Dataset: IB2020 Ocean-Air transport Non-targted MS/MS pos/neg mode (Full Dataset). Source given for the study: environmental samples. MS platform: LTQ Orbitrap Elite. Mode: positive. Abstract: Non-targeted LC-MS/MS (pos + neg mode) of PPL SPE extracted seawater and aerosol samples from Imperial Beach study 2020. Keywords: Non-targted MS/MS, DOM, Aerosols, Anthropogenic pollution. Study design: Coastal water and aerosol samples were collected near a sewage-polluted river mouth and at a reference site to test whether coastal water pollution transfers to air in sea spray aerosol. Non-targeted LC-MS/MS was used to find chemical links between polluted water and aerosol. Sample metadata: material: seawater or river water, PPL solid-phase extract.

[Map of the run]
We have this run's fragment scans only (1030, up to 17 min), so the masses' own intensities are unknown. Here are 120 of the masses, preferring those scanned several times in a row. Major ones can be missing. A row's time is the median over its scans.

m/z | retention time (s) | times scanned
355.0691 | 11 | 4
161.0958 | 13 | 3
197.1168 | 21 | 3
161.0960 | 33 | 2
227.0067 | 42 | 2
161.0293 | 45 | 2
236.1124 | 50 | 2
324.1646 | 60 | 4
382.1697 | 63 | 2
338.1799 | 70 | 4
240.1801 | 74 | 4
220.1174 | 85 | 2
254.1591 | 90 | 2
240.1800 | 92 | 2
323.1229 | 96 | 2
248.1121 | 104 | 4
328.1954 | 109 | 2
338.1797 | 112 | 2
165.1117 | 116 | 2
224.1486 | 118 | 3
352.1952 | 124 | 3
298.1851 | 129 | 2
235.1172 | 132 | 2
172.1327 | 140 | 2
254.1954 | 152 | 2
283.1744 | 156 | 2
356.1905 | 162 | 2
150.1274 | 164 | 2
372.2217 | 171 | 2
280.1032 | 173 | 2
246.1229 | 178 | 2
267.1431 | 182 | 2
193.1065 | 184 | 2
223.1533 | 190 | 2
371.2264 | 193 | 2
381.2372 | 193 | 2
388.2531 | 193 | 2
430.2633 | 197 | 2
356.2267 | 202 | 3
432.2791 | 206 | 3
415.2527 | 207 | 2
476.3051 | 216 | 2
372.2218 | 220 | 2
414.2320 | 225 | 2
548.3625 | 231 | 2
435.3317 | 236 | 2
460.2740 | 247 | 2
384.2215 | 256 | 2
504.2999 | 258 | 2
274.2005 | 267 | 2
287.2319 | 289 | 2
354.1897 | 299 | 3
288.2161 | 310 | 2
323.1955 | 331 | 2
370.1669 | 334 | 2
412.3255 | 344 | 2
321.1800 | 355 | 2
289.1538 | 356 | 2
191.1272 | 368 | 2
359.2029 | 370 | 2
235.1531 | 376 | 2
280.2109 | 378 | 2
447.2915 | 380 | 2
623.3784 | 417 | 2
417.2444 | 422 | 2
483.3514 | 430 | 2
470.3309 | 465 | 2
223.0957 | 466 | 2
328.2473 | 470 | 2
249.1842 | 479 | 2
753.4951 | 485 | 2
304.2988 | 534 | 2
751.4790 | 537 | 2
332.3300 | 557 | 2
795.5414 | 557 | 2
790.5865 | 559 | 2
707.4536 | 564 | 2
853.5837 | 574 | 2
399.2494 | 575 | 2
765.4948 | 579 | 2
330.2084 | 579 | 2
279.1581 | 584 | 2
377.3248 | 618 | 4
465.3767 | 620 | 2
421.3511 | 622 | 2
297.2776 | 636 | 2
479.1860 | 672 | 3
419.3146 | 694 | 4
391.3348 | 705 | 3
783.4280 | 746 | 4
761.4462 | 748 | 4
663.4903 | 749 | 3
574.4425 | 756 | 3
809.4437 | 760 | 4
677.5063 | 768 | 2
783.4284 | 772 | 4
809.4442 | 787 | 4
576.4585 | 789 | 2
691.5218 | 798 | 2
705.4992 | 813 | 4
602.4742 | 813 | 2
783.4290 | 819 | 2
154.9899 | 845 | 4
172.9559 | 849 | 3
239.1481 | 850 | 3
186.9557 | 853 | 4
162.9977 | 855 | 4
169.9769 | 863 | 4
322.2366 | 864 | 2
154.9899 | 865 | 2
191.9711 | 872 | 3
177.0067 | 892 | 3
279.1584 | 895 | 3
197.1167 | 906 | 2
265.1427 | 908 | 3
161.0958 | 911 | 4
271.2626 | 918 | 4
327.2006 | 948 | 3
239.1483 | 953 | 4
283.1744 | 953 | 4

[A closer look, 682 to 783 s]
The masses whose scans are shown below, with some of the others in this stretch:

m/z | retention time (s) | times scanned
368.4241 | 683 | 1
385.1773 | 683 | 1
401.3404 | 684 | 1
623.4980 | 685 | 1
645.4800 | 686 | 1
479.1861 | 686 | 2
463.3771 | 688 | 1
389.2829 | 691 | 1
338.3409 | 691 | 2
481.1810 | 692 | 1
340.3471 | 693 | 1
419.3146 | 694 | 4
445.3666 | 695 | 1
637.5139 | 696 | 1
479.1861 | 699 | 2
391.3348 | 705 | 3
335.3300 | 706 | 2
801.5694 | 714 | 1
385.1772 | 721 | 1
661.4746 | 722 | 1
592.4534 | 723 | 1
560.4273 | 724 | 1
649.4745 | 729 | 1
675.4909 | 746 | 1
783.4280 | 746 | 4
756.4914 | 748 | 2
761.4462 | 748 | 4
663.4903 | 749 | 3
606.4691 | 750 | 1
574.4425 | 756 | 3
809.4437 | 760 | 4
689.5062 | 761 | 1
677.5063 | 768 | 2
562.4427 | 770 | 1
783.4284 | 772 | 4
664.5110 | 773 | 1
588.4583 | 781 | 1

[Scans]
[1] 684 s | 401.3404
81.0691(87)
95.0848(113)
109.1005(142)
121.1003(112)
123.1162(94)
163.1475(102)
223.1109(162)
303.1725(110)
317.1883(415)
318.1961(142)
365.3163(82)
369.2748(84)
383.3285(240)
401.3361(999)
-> Neutral losses: H2O to 383.3285. Low-mass fragments fit 163.1475 C12H19+, 123.1162 C9H15+, 121.1003 C9H13+, 109.1005 C8H13+, 95.0848 C7H11+, 81.0691 C6H9+.

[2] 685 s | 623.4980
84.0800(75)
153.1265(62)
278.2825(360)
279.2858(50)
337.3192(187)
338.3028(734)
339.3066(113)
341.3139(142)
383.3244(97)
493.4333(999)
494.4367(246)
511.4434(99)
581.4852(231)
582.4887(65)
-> Tentative composition C36H67N2O6+. (p = 0.51).
Annotated peaks:
m/z 581.4852 C34H65N2O5+ (C2H2O lost)
m/z 511.4434 C30H59N2O4+
m/z 493.4333 C30H57N2O3+
m/z 383.3244 C22H43N2O3+
m/z 341.3139 C20H41N2O2+
m/z 338.3028 C21H40NO2+
m/z 337.3192 C21H41N2O+
m/z 278.2825 C19H36N+
m/z 153.1265 C10H17O+
m/z 84.0800 C5H10N+

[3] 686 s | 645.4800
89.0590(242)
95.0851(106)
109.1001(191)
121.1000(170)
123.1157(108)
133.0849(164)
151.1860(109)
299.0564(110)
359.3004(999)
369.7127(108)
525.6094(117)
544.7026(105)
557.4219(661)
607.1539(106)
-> Tentative composition C36H66N2NaO6+. A better scan would help confirm this. (p = 0.70).
Annotated peaks:
m/z 359.3004 C21H40N2NaO+
m/z 123.1157 C9H15+
m/z 121.1000 C9H13+
m/z 109.1001 C8H13+
m/z 95.0851 C7H11+

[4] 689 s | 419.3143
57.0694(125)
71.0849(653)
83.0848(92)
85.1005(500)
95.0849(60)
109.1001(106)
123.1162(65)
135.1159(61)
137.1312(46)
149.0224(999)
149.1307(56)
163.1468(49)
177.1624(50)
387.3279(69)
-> Tentatively Diisononyl phthalate, CC(C)CCCCCCOC(=O)c1ccccc1C(=O)OCCCCCCC(C)C or a related isomer (C26H42O4, [M+H]+). (p = 0.59).
Annotated peaks:
m/z 177.1624 C13H21+
m/z 163.1468 C12H19+
m/z 149.1307 C11H17+
m/z 149.0224 C8H5O3+
m/z 137.1312 C10H17+
m/z 135.1159 C10H15+
m/z 123.1162 C9H15+
m/z 109.1001 C8H13+
m/z 95.0849 C7H11+
m/z 85.1005 C6H13+
m/z 83.0848 C6H11+
m/z 71.0849 C5H11+
m/z 57.0694 C4H9+

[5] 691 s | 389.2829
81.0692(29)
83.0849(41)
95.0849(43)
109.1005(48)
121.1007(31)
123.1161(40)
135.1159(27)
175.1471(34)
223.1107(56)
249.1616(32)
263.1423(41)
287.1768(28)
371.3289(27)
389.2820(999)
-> Tentative composition C28H37O+. A better scan would help confirm this. (p = 0.80).
Annotated peaks:
m/z 389.2820 precursor
m/z 287.1768 C22H23+
m/z 263.1423 C19H19O+
m/z 249.1616 C19H21+
m/z 223.1107 C16H15O+
m/z 175.1471 C13H19+
m/z 135.1159 C10H15+
m/z 123.1161 C9H15+
m/z 121.1007 C9H13+
m/z 109.1005 C8H13+
m/z 95.0849 C7H11+
m/z 83.0849 C6H11+
m/z 81.0692 C6H9+

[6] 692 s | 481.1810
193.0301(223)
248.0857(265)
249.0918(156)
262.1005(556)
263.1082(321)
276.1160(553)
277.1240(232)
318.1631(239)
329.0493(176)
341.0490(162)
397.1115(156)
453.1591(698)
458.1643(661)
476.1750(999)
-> Likely metal adduct ion. (p = 0.51)

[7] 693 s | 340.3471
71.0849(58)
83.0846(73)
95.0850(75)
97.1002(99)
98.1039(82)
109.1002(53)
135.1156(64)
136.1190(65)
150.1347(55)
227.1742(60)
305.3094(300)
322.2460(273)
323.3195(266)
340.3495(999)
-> Tentative composition C22H44NO+. What was isolated is the M+2 isotope of that ion.

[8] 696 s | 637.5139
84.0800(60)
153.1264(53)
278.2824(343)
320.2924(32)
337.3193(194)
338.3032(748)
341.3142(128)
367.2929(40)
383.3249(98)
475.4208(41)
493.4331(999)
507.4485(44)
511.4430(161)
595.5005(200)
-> Neutral losses: C2H2O to 595.5005. Low-mass fragments fit 153.1264 C10H17O+, 84.0800 C5H10N+. Candidate ion formulas, none certain: C37H69N2O6+, score 0.39.

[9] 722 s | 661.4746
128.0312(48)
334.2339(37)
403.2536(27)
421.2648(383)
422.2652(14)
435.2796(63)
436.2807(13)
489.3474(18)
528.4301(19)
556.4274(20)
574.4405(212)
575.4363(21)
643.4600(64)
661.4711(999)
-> Tentatively CC(C)CCCCCCCC=CCCC(=O)OC(CCCCCCCCCCC(C)C)CC(=O)NCC(=O)NC(CO)C(=O)O or a related isomer (C36H66N2O7, [M+Na]+). (p = 0.51). Class: Carboxylic acids and derivatives.
Annotated peaks:
m/z 661.4711 precursor
m/z 643.4600 C36H64N2NaO6+ (H2O lost)
m/z 575.4363 C32H60N2NaO5+ (C4H6O2 lost)
m/z 574.4405 C33H61NNaO5+ (C3H5NO2 lost)
m/z 489.3474 C23H50N2NaO7+
m/z 435.2796 C22H40N2NaO5+
m/z 421.2648 C21H38N2NaO5+
m/z 403.2536 C21H36N2NaO4+
m/z 334.2339 C18H33NNaO3+
m/z 128.0312 C3H7NNaO3+

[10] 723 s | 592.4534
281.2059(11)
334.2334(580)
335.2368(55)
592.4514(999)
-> C33H63NNaO6+; most likely C33H63NO6 as [M+Na]+. No structure assigned. (p = 0.90). Class: Carboxylic acids and derivatives.
Structure candidates for C33H63NO6 [M+Na]+, most likely first:
CC(C)CCCCCCCCCCC(CC(=O)NCC(=O)O)OC(=O)CC(O)CCCCCCCCCC(C)C (in silico) 0.12
COC(=O)CNC(=O)CC(CCCCCCCCCC(C)C)OC(=O)CC(O)CCCCCCCCCC(C)C (in silico) 0.05
something else 0.83
Annotated peaks:
m/z 592.4514 precursor
m/z 334.2334 C18H33NNaO3+

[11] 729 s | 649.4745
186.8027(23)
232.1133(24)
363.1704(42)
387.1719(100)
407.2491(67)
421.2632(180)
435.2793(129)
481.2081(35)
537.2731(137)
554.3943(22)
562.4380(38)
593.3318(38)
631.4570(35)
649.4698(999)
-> Tentative composition C35H66N2NaO7+. A better scan would help confirm this.

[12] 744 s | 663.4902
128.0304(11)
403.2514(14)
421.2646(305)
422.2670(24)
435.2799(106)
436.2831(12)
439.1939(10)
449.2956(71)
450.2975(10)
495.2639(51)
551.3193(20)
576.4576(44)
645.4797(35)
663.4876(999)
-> Tentatively Topostin D (D640), CCCCCCCCCCCCCC(CC(=O)NCC(=O)NC(CO)C(=O)O)OC(=O)CCCCCCCCCCCC(C)C or a related isomer (C36H68N2O7, [M+Na]+). (p = 0.52).
Annotated peaks:
m/z 663.4876 precursor
m/z 449.2956 C23H42N2NaO5+
m/z 435.2799 C22H40N2NaO5+
m/z 421.2646 C21H38N2NaO5+

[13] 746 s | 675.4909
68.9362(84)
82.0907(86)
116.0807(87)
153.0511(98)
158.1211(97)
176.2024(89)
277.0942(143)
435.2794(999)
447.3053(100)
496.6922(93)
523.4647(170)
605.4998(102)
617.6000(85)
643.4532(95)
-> Tentative composition C37H68N2NaO7+. A better scan would help confirm this. (p = 0.83).
Structure candidates for C37H68N2O7 [M+Na]+, most likely first:
CC(C)CCCCCCCC=CCCC(=O)OC(CCCCCCCCCCCC(C)C)CC(=O)NCC(=O)NC(CO)C(=O)O 0.33
something else 0.67
Annotated peaks:
m/z 447.3053 C25H44NaO5+
m/z 435.2794 C22H40N2NaO5+
m/z 153.0511 C6H10NaO3+

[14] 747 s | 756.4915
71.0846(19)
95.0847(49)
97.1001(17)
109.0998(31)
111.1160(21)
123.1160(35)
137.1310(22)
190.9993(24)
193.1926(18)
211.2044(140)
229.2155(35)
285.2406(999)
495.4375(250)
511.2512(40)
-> The fragments point to sulfoquinovosyldiacylglycerol: SQDG 14:0_14:0, C37H70O12S, [M+NH4]+.
Annotated peaks:
m/z 495.4375 C31H59O4+
m/z 285.2406 C17H33O3+
m/z 211.2044 C14H27O+
m/z 95.0847 C7H11+

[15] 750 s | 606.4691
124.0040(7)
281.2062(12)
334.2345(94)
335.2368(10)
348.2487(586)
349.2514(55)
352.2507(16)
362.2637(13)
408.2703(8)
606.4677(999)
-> Tentative composition C34H65NNaO6+. (p = 0.66).
Annotated peaks:
m/z 606.4677 precursor
m/z 348.2487 C19H35NNaO3+

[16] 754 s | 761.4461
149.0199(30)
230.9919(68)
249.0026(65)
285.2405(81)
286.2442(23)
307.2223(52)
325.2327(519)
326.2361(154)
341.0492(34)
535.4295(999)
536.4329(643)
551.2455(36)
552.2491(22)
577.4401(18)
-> Appears at about the same time as scan 14, and together they fit one molecule, C37H70O12S, as [M+NH4]+ there and [M+Na]+ here. Tentatively the lipid SQDG 28:0 (C37H70O12S, [M+Na]+). (p = 0.69).
Annotated peaks:
m/z 535.4295 C31H60NaO5+
m/z 325.2327 C17H34NaO4+
m/z 307.2223 C17H32NaO3+
m/z 285.2405 C17H33O3+
m/z 249.0026 C6H10NaO7S+

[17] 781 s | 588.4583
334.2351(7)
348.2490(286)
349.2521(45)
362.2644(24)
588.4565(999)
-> C34H63NNaO5+; most likely C34H63NO5 as [M+Na]+. No structure assigned. (p = 0.98). Class: Carboxylic acids and derivatives.
Annotated peaks:
m/z 588.4565 precursor
m/z 362.2644 C20H37NNaO3+
m/z 348.2490 C19H35NNaO3+

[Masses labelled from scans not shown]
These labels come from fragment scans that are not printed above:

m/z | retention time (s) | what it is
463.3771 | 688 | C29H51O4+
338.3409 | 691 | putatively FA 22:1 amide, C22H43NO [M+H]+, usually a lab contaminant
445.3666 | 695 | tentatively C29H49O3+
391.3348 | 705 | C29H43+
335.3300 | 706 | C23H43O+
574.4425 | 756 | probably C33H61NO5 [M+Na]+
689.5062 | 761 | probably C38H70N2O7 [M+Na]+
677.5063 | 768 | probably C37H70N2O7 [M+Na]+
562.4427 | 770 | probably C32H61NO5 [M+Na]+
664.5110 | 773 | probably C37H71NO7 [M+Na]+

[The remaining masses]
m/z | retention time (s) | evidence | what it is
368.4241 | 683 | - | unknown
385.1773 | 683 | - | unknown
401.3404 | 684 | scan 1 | unknown
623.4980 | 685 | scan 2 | tentatively C36H67N2O6+
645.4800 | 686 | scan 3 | tentatively C36H66N2NaO6+
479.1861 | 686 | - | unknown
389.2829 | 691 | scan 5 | tentatively C28H37O+
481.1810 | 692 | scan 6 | probably a metal adduct ion
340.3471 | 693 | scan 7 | perhaps an isotope peak of C22H44NO+
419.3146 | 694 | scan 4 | tentatively Diisononyl phthalate or an isomer, C26H42O4 [M+H]+, usually a lab contaminant
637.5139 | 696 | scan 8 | unknown
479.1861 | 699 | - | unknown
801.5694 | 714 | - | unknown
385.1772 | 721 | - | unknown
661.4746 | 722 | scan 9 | tentatively CC(C)CCCCCCCC=CCCC(=O)OC(CCCCCCCCCCC(C)C)CC(=O)NCC(=O)NC(CO)C(=O)O or an isomer, C36H66N2O7 [M+Na]+
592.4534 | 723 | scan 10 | probably C33H63NO6 [M+Na]+
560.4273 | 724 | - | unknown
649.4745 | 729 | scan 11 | tentatively C35H66N2NaO7+
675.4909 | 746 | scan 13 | tentatively C37H68N2NaO7+
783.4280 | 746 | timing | probably [M+2Na-H]+ of the molecule that gives 756.4914 (SQDG 14:0_14:0)
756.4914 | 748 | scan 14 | SQDG 14:0_14:0, C37H70O12S [M+NH4]+
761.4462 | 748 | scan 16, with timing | probably [M+Na]+ of the molecule that gives 756.4914 (SQDG 14:0_14:0)
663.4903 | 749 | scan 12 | tentatively Topostin D (D640) or an isomer, C36H68N2O7 [M+Na]+
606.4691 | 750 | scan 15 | tentatively C34H65NNaO6+
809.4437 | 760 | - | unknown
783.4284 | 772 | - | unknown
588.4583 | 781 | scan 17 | probably C34H63NO5 [M+Na]+

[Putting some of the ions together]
- At 748 s, 3 masses probably come from one molecule, SQDG 14:0_14:0 (C37H70O12S): 756.4914 [M+NH4]+, 761.4462 [M+Na]+ and 783.4280 [M+2Na-H]+.